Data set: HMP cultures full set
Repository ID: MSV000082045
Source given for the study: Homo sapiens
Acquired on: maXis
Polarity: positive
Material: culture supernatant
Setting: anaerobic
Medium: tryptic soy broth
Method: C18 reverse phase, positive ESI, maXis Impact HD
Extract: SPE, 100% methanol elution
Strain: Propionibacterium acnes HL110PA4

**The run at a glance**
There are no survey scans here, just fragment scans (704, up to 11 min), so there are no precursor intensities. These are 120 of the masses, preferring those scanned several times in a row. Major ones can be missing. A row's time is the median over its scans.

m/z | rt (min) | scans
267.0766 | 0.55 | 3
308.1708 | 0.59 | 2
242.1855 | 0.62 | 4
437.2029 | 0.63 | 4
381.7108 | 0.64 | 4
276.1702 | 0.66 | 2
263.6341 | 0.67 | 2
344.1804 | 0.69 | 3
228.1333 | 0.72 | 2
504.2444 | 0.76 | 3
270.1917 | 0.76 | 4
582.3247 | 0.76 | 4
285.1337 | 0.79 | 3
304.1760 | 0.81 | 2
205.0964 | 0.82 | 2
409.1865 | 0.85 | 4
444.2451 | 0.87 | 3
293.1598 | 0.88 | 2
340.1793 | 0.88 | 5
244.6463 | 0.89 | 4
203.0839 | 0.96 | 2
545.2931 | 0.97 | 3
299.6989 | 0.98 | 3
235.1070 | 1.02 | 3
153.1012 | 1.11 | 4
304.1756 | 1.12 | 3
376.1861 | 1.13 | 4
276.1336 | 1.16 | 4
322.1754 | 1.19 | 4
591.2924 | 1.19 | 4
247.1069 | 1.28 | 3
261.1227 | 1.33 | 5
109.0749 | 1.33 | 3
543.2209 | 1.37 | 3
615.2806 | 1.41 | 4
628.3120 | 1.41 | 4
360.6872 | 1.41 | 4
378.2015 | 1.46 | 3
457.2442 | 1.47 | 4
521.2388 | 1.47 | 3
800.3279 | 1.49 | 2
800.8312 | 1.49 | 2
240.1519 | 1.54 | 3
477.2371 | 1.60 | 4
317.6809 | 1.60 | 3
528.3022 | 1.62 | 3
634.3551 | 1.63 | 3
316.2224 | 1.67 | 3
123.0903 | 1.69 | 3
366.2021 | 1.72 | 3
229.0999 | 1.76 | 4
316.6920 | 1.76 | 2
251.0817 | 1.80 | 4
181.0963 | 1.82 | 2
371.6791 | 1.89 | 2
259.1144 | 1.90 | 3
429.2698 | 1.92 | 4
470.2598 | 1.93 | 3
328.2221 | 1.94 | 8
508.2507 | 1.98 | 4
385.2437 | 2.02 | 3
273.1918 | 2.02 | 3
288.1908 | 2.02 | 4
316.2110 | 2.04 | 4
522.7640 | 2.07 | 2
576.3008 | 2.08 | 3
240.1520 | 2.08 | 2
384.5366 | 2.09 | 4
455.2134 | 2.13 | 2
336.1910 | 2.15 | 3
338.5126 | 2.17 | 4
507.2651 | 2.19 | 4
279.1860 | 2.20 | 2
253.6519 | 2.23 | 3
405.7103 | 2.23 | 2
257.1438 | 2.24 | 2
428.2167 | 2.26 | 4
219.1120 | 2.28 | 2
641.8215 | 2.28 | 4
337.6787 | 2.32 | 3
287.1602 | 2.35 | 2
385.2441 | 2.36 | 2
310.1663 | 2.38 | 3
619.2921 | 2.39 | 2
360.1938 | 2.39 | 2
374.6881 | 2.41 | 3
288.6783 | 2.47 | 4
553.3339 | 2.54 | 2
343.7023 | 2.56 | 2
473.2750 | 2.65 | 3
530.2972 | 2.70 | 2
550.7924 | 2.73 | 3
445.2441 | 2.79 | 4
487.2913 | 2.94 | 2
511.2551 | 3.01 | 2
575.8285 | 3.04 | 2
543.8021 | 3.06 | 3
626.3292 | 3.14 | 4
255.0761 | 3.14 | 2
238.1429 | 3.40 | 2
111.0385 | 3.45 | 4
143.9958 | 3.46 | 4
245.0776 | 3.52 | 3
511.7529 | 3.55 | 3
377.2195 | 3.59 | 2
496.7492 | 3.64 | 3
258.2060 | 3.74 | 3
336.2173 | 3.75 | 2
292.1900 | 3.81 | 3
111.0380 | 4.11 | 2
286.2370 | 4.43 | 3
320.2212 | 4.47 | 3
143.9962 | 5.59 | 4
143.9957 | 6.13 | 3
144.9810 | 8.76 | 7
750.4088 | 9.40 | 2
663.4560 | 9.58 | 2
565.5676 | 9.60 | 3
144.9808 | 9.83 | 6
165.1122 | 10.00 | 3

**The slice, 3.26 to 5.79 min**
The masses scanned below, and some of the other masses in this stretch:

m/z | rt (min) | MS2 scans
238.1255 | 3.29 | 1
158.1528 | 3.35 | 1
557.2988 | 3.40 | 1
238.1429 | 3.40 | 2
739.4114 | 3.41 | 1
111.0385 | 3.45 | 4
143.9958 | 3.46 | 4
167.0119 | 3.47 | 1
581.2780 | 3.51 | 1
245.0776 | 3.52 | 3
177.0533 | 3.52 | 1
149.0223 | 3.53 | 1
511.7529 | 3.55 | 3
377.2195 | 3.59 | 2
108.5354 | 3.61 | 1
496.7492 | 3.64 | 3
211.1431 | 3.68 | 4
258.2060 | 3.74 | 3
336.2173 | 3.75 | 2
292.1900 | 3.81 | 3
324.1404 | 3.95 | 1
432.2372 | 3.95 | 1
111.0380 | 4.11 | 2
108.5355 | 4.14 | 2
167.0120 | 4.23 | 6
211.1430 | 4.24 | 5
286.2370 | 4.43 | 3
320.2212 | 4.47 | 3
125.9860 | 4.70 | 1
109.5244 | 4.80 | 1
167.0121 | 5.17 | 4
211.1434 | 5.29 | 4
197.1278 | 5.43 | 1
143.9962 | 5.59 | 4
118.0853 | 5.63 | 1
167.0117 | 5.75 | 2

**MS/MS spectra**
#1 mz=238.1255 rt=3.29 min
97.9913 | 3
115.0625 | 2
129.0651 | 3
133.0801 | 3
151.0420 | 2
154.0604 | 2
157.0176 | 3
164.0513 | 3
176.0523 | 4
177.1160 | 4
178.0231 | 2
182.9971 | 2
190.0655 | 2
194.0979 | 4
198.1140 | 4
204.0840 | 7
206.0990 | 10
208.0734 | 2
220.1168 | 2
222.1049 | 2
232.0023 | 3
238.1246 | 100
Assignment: Neutral losses: CH4O to 206.0990. Small ions: 129.0651 C5H9N2O2+. Formula candidates: C13H20NOS+ 0.26. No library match.

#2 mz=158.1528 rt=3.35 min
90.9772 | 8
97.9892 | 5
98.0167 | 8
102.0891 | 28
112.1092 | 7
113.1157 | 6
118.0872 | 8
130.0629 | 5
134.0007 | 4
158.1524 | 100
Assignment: Ion formula C9H20NO+; adduct and structure open. A better scan would help confirm this.

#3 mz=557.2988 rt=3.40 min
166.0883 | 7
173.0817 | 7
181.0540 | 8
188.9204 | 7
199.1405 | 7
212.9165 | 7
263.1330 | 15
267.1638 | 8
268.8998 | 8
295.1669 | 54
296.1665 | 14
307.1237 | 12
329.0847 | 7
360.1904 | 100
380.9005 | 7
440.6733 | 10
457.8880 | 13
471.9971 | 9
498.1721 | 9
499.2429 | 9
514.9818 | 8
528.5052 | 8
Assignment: Tentative composition C29H41N4O7+. A better scan would help confirm this. Estimated probability 0.80.
Fragment ions:
  m/z 499.2429 C27H35N2O7+ loss of C2H6N2
  m/z 360.1904 C19H26N3O4+
  m/z 329.0847 C15H13N4O5+
  m/z 307.1237 C10H19N4O7+
  m/z 267.1638 C9H23N4O5+
  m/z 263.1330 C9H19N4O5+

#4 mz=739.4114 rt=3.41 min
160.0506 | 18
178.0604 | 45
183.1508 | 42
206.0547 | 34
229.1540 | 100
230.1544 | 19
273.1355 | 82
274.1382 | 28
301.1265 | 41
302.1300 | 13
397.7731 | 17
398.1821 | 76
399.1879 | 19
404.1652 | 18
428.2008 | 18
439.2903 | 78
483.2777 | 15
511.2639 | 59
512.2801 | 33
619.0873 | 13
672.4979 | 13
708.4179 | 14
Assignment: Likely formula C37H54N8O8 ([M+H]+, ion C37H55N8O8+). A better scan would help confirm this. Estimated probability 0.76.
Fragment ions:
  m/z 229.1540 C11H21N2O3+
  m/z 206.0547 C9H8N3O3+
  m/z 178.0604 C8H8N3O2+
  m/z 160.0506 C8H6N3O+

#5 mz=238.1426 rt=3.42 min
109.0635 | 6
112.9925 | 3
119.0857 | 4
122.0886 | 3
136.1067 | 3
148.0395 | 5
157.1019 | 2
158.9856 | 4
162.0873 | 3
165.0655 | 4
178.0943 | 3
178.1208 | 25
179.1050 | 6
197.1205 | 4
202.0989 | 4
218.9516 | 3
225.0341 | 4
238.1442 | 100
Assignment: Likely formula C13H19NO3 ([M+H]+, ion C13H20NO3+). A better scan would help confirm this. Estimated probability 0.81.
Fragment ions:
  m/z 238.1442 C13H20NO3+ precursor
  m/z 202.0989 C13H14O2+•
  m/z 179.1050 C11H15O2+ loss of C2H5NO
  m/z 178.1208 C11H16NO+ loss of C2H4O2
  m/z 157.1019 C12H13+
  m/z 119.0857 C9H11+
  m/z 109.0635 C7H9O+

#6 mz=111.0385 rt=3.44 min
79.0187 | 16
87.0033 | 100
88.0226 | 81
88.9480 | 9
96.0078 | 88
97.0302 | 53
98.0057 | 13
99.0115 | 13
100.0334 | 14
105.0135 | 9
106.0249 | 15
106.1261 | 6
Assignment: No formula scored well. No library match.

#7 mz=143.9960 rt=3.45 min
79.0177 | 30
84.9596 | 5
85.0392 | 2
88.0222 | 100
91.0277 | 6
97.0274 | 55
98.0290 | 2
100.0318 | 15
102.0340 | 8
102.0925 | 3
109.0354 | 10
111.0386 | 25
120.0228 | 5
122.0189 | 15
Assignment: Small ions: 79.0177 C5H3O+. No formula scored well. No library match.

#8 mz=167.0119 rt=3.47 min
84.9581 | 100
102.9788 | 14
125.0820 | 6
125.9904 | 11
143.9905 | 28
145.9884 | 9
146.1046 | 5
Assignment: Reads as inorganic or metal-containing ion. Estimated probability 0.80.

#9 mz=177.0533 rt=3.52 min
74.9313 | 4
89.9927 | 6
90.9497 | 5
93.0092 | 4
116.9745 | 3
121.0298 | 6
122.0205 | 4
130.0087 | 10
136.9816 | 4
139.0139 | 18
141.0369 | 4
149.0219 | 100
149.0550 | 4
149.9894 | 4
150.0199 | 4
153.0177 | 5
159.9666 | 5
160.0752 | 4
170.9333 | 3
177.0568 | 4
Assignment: Likely Monoethyl phthalate, CCOC(=O)c1ccccc1C(=O)O (C10H10O4, [M+H-H2O]+). A better scan would help confirm this. Estimated probability 0.79.
Fragment ions:
  m/z 149.0219 C8H5O3+ loss of C2H4
Ranked candidates for C10H10O4 [M+H-H2O]+:
  Monoethyl phthalate, CCOC(=O)c1ccccc1C(=O)O 79%
  none of these 21%

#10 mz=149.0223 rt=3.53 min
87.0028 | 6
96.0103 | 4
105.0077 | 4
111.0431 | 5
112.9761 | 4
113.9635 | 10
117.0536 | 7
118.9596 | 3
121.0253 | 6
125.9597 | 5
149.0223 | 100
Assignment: Tentative composition C8H5O3+. A better scan would help confirm this.

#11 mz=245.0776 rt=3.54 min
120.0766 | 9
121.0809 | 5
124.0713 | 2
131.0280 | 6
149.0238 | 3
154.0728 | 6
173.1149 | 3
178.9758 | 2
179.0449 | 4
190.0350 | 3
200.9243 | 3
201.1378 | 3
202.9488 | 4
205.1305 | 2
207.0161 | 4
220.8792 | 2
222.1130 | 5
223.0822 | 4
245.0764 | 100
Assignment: Tentative composition C12H14NaO4+. A better scan would help confirm this.

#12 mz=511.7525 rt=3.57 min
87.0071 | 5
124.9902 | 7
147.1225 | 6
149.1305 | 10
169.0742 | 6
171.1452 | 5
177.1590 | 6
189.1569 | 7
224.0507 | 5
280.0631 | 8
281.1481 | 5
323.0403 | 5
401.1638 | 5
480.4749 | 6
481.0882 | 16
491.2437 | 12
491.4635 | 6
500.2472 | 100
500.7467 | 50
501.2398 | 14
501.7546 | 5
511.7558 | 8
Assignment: Small ions: 147.1225 C5H15N4O+, 87.0071 C3H3O3+. No formula scored well. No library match.

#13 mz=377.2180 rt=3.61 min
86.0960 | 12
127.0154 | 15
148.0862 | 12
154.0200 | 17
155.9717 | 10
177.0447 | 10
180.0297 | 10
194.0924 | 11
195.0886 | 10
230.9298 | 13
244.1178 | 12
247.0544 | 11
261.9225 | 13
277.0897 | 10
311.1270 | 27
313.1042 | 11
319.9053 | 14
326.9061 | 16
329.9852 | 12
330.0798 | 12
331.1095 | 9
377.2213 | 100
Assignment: Tentative composition C22H30N2NaO2+. This ion alone may not settle the call.

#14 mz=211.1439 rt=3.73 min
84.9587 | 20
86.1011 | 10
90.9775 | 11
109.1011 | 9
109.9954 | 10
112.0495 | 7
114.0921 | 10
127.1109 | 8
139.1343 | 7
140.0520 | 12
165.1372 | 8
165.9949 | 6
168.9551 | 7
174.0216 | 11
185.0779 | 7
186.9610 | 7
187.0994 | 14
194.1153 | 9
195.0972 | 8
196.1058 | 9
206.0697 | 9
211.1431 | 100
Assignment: Likely formula C11H18N2O2 ([M+H]+, ion C11H19N2O2+).

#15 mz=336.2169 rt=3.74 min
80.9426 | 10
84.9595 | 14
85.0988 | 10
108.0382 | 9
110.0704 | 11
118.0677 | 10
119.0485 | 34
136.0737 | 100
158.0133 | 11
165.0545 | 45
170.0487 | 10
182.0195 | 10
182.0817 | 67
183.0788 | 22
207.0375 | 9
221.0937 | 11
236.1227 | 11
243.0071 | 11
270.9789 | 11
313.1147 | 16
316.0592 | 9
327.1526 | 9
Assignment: Likely C10:0 N-Acyl Tyrosine, CCCCCCCCCC(=O)NC(Cc1ccc(O)cc1)C(=O)O or a close isomer (C19H29NO4, [M+H]+). Estimated probability 0.75. Likely class: Carboxylic acids and derivatives.
Fragment ions:
  m/z 183.0788 C13H11O+
  m/z 182.0817 C9H12NO3+
  m/z 165.0545 C9H9O3+
  m/z 119.0485 C8H7O+
Ranked candidates for C19H29NO4 [M+H]+:
  C10:0 N-Acyl Tyrosine, CCCCCCCCCC(=O)NC(Cc1ccc(O)cc1)C(=O)O 43%
  none of these 57%

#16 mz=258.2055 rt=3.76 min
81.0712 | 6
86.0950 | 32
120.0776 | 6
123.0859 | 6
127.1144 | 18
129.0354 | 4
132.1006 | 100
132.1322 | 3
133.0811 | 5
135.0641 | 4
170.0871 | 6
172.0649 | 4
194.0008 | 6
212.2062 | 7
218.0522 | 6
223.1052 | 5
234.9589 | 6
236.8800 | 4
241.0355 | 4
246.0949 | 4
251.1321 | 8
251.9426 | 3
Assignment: Likely formula C14H27NO3 ([M+H]+, ion C14H28NO3+). A better scan would help confirm this. Estimated probability 0.91.
Fragment ions:
  m/z 132.1006 C6H14NO2+
  m/z 86.0950 C5H12N+
Ranked candidates for C14H27NO3 [M+H]+:
  Leu-C8:0, CCCCCCCC(=O)NC(CC(C)C)C(=O)O 19%
  2-(3,5-dimethylhexanoylamino)hexanoic acid, CCCCC(NC(=O)CC(C)CC(C)C)C(=O)O 3%
  none of these 78%

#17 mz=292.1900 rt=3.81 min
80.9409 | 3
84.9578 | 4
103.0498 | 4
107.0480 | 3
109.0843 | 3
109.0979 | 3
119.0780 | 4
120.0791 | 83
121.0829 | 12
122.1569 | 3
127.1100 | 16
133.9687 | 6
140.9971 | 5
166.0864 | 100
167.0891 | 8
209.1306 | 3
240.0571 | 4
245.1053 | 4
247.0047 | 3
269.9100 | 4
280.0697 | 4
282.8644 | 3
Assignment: Ion formula C17H26NO3+; adduct and structure open. A better scan would help confirm this.

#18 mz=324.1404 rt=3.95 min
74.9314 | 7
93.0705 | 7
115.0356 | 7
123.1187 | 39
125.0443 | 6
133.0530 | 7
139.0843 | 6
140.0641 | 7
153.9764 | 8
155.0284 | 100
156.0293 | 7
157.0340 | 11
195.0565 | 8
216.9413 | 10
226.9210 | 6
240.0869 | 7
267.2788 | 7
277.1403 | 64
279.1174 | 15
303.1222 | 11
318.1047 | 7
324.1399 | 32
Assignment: Tentative composition C14H23NNaO6+. A better scan would help confirm this. Some main peaks are unassigned, so the spectrum may be mixed.

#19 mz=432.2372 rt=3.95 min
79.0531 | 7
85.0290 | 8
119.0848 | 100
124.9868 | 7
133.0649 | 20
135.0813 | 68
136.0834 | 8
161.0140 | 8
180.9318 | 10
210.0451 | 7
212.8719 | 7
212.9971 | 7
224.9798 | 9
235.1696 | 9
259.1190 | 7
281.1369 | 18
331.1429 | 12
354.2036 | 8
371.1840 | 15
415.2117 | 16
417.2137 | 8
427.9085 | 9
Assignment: Tentative composition C24H34NO6+. Estimated probability 0.59.
Fragment ions:
  m/z 415.2117 C24H31O6+ loss of NH3
  m/z 371.1840 C22H27O5+ loss of C2H7NO
  m/z 354.2036 C22H28NO3+ loss of C2H6O3
  m/z 331.1429 C18H21NO5+•
  m/z 281.1369 C15H21O5+
  m/z 235.1696 C15H23O2+
  m/z 135.0813 C9H11O+
  m/z 133.0649 C9H9O+
  m/z 119.0848 C9H11+
  m/z 85.0290 C4H5O2+
  m/z 79.0531 C6H7+

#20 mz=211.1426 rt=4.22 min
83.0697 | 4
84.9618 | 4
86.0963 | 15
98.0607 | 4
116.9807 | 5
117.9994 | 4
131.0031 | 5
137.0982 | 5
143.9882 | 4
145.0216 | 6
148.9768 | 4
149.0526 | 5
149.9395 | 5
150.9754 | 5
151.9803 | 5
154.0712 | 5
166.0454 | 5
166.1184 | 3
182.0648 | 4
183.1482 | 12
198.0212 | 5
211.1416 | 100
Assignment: Tentative composition C11H19N2O2+. A better scan would help confirm this.

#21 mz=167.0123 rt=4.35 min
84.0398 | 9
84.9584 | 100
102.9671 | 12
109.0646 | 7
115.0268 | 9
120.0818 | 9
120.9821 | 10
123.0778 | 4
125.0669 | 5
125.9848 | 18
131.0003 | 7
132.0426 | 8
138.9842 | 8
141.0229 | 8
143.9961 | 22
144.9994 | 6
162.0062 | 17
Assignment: Reads as inorganic or metal-containing ion. Estimated probability 0.80.

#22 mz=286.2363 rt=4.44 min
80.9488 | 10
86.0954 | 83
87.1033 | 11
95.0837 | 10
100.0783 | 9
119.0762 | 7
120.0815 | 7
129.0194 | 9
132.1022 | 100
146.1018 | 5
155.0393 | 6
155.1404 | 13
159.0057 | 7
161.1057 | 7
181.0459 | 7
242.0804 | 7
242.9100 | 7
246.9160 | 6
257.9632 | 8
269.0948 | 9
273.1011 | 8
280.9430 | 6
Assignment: Tentatively Leu-C10:0, CCCCCCCCCC(=O)NC(CC(C)C)C(=O)O or a related isomer (C16H31NO3, [M+H]+). Estimated probability 0.58.
Fragment ions:
  m/z 132.1022 C6H14NO2+
  m/z 120.0815 C8H10N+
  m/z 86.0954 C5H12N+
Ranked candidates for C16H31NO3 [M+H]+:
  Leu-C10:0, CCCCCCCCCC(=O)NC(CC(C)C)C(=O)O 32%
  2-(decanoylamino)hexanoic acid, CCCCCCCCCC(=O)NC(CCCC)C(=O)O 17%
  2-(decanoylamino)-3-methylpentanoic acid, CCCCCCCCCC(=O)NC(C(=O)O)C(C)CC (in silico) 6%
  none of these 45%

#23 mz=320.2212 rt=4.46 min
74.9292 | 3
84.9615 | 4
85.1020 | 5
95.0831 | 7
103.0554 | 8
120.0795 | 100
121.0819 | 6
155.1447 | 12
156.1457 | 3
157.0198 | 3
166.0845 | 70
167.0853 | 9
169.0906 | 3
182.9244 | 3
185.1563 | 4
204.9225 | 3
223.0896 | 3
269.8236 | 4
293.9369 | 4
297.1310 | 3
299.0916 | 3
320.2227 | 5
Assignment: Tentatively Phe-C10:0, CCCCCCCCCC(=O)NC(Cc1ccccc1)C(=O)O or a related isomer (C19H29NO3, [M+H]+). A better scan would help confirm this. Estimated probability 0.69.
Fragment ions:
  m/z 320.2227 C19H30NO3+ precursor
  m/z 166.0845 C9H12NO2+
  m/z 120.0795 C8H10N+
  m/z 85.1020 C6H13+
Ranked candidates for C19H29NO3 [M+H]+:
  Phe-C10:0, CCCCCCCCCC(=O)NC(Cc1ccccc1)C(=O)O 39%
  2-(3,7-dimethyloctanoylamino)-3-phenylpropanoic acid, CC(C)CCCC(C)CC(=O)NC(Cc1ccccc1)C(=O)O 3%
  none of these 58%

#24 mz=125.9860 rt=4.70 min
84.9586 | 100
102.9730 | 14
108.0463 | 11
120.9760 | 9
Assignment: Probably not a sample metabolite as such: calcium adduct ion, CaC3H4NO2+. Estimated probability 0.65.

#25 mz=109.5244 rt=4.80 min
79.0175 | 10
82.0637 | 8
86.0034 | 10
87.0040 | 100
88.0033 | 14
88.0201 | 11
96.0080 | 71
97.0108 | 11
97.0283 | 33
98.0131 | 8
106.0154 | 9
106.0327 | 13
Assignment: No formula scored well. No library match.

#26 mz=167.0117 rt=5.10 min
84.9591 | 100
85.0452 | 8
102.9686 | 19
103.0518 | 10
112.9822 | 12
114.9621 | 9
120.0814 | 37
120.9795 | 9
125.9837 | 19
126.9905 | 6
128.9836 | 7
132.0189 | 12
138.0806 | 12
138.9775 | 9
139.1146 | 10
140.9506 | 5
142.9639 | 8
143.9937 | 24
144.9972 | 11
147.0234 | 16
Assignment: Probably not a sample metabolite as such: calcium adduct ion, CaC5H7N2O2+. Estimated probability 0.86.

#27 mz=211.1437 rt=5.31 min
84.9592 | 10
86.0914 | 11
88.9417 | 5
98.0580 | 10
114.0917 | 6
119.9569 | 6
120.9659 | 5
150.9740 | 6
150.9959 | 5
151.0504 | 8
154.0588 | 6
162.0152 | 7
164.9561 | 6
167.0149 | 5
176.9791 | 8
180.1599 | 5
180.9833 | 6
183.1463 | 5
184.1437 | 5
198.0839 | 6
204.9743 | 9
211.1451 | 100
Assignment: Tentative composition C11H19N2O2+.

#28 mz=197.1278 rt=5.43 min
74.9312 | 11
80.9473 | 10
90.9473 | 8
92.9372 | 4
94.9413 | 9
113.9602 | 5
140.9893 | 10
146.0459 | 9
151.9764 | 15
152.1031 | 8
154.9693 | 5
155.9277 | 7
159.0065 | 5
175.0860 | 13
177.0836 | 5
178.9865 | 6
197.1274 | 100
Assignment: Tentative composition C10H17N2O2+. A better scan would help confirm this.

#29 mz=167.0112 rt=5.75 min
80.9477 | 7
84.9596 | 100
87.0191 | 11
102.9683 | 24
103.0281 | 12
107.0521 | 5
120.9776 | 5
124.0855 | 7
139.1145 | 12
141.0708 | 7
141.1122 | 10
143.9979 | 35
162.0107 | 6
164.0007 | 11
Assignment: Reads as inorganic or metal-containing ion. Estimated probability 0.80.

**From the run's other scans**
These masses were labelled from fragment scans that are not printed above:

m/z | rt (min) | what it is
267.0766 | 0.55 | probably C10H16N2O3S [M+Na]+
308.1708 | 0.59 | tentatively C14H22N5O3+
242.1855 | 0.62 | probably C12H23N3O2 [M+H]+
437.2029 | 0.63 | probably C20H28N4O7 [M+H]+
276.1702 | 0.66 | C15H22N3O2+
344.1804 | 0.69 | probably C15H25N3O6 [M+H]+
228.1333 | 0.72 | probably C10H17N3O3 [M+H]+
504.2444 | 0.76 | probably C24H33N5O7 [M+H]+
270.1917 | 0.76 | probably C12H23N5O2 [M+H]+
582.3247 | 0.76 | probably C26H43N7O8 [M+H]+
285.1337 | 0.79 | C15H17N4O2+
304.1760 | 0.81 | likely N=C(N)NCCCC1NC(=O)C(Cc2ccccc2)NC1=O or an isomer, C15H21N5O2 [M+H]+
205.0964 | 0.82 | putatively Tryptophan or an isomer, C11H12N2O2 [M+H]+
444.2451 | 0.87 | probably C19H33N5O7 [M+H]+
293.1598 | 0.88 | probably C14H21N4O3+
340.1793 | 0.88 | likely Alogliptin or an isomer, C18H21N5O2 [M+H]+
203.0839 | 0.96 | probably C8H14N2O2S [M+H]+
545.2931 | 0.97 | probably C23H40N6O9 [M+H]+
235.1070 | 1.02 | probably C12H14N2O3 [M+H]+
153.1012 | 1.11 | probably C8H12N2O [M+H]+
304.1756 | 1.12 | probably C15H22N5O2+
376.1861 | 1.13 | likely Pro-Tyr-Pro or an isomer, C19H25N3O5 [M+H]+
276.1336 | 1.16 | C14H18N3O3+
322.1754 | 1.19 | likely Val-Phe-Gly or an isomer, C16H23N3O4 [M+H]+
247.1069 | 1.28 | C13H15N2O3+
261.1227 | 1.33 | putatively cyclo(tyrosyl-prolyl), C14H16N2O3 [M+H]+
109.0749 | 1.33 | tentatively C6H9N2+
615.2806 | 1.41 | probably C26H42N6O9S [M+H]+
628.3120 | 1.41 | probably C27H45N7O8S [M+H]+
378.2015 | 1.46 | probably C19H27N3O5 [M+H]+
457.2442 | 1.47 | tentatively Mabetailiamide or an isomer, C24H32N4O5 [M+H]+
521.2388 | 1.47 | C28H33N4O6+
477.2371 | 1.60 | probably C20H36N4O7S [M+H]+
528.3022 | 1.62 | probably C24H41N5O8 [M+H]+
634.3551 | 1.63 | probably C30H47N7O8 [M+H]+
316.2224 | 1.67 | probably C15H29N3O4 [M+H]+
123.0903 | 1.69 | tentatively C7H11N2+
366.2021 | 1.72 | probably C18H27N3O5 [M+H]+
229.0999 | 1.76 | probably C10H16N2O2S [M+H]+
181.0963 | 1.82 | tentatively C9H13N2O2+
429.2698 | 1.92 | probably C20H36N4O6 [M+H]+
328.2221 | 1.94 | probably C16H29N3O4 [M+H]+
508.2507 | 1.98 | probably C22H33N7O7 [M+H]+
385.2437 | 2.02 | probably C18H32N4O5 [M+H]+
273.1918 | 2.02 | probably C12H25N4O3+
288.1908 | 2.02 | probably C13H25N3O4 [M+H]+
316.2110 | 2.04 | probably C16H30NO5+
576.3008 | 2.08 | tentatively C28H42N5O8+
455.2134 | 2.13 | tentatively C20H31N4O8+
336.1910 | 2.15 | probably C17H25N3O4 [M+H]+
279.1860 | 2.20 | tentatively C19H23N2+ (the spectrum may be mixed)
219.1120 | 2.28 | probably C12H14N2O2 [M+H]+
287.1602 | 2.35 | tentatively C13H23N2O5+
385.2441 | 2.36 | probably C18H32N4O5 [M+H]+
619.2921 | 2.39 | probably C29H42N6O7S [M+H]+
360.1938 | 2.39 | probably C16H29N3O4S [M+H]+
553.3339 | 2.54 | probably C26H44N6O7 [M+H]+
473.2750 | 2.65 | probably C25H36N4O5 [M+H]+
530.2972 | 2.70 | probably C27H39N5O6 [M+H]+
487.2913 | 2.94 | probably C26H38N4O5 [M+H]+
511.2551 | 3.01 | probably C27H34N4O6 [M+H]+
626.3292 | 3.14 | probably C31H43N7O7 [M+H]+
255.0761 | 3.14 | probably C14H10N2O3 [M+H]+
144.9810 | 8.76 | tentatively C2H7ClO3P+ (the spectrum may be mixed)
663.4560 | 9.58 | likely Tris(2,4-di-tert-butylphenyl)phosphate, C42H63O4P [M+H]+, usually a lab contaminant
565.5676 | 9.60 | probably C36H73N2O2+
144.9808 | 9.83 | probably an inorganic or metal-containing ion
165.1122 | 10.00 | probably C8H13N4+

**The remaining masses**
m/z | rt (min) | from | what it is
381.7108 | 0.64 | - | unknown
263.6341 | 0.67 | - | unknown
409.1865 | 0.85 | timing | probably [2M+H]+ of the molecule that gives 205.0964 (putatively Tryptophan or an isomer)
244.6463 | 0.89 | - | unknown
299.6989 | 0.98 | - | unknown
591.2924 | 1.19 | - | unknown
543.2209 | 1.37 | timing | probably [2M+Na]+ of the molecule that gives 261.1227 (putatively cyclo(tyrosyl-prolyl))
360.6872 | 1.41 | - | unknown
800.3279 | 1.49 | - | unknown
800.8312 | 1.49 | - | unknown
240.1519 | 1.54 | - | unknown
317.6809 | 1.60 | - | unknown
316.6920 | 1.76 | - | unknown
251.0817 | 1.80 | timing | probably [M+Na]+ of the molecule that gives 229.0999 (C10H16N2O2S)
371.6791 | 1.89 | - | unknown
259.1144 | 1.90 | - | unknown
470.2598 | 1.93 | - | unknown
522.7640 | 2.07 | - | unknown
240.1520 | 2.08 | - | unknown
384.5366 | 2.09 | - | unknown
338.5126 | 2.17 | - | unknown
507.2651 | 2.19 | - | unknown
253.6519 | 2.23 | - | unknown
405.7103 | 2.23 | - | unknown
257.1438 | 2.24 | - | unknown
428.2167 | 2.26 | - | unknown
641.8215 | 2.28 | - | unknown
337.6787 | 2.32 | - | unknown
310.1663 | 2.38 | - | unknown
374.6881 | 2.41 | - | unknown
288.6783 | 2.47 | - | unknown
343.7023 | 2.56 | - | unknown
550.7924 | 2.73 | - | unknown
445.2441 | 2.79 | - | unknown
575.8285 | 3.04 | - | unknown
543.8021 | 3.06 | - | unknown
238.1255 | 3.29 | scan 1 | unknown
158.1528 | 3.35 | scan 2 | probably C9H20NO+
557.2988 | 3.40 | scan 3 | tentatively C29H41N4O7+
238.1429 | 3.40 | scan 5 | probably C13H19NO3 [M+H]+
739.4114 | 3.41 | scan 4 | probably C37H54N8O8 [M+H]+
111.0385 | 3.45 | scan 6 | unknown
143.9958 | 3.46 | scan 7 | unknown
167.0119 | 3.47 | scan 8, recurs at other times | probably an inorganic or metal-containing ion (perhaps background, or a peak's tail)
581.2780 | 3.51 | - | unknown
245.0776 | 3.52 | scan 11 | tentatively C12H14NaO4+
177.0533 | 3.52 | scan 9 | likely Monoethyl phthalate, C10H10O4 [M+H-H2O]+, usually a lab contaminant
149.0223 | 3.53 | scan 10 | tentatively C8H5O3+
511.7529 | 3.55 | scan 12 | unknown
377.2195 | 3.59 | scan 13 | tentatively C22H30N2NaO2+
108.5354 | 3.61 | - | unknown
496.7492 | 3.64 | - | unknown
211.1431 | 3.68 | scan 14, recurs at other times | probably C11H18N2O2 [M+H]+ (perhaps background, or a peak's tail)
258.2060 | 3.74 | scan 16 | probably C14H27NO3 [M+H]+
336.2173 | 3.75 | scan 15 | likely C10:0 N-Acyl Tyrosine or an isomer, C19H29NO4 [M+H]+
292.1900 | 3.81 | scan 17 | probably C17H26NO3+
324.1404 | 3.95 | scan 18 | tentatively C14H23NNaO6+ (the spectrum may be mixed)
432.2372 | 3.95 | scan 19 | tentatively C24H34NO6+
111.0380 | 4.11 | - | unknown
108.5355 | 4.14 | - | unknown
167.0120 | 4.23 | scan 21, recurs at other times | probably an inorganic or metal-containing ion (perhaps background, or a peak's tail)
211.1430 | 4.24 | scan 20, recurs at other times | tentatively C11H19N2O2+ (perhaps background, or a peak's tail)
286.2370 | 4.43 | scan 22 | tentatively Leu-C10:0 or an isomer, C16H31NO3 [M+H]+
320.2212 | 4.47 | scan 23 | tentatively Phe-C10:0 or an isomer, C19H29NO3 [M+H]+
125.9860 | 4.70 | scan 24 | probably a calcium adduct ion
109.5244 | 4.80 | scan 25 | unknown
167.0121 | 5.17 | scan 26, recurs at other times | probably a calcium adduct ion (perhaps background, or a peak's tail)
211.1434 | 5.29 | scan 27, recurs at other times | tentatively C11H19N2O2+ (perhaps background, or a peak's tail)
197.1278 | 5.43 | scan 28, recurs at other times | tentatively C10H17N2O2+ (perhaps background, or a peak's tail)
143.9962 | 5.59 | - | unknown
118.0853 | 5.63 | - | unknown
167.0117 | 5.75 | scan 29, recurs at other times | probably an inorganic or metal-containing ion (perhaps background, or a peak's tail)
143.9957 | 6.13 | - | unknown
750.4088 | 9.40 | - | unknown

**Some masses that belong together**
- At 0.82 min, 2 masses probably come from one molecule, putatively Tryptophan or an isomer (C11H12N2O2): 205.0964 [M+H]+ and 409.1865 [2M+H]+.
- At 1.33 min, 2 masses probably come from one molecule, putatively cyclo(tyrosyl-prolyl) (C14H16N2O3): 261.1227 [M+H]+ and 543.2209 [2M+Na]+.
- At 1.76 min, 2 masses probably come from one molecule, C10H16N2O2S: 229.0999 [M+H]+ and 251.0817 [M+Na]+.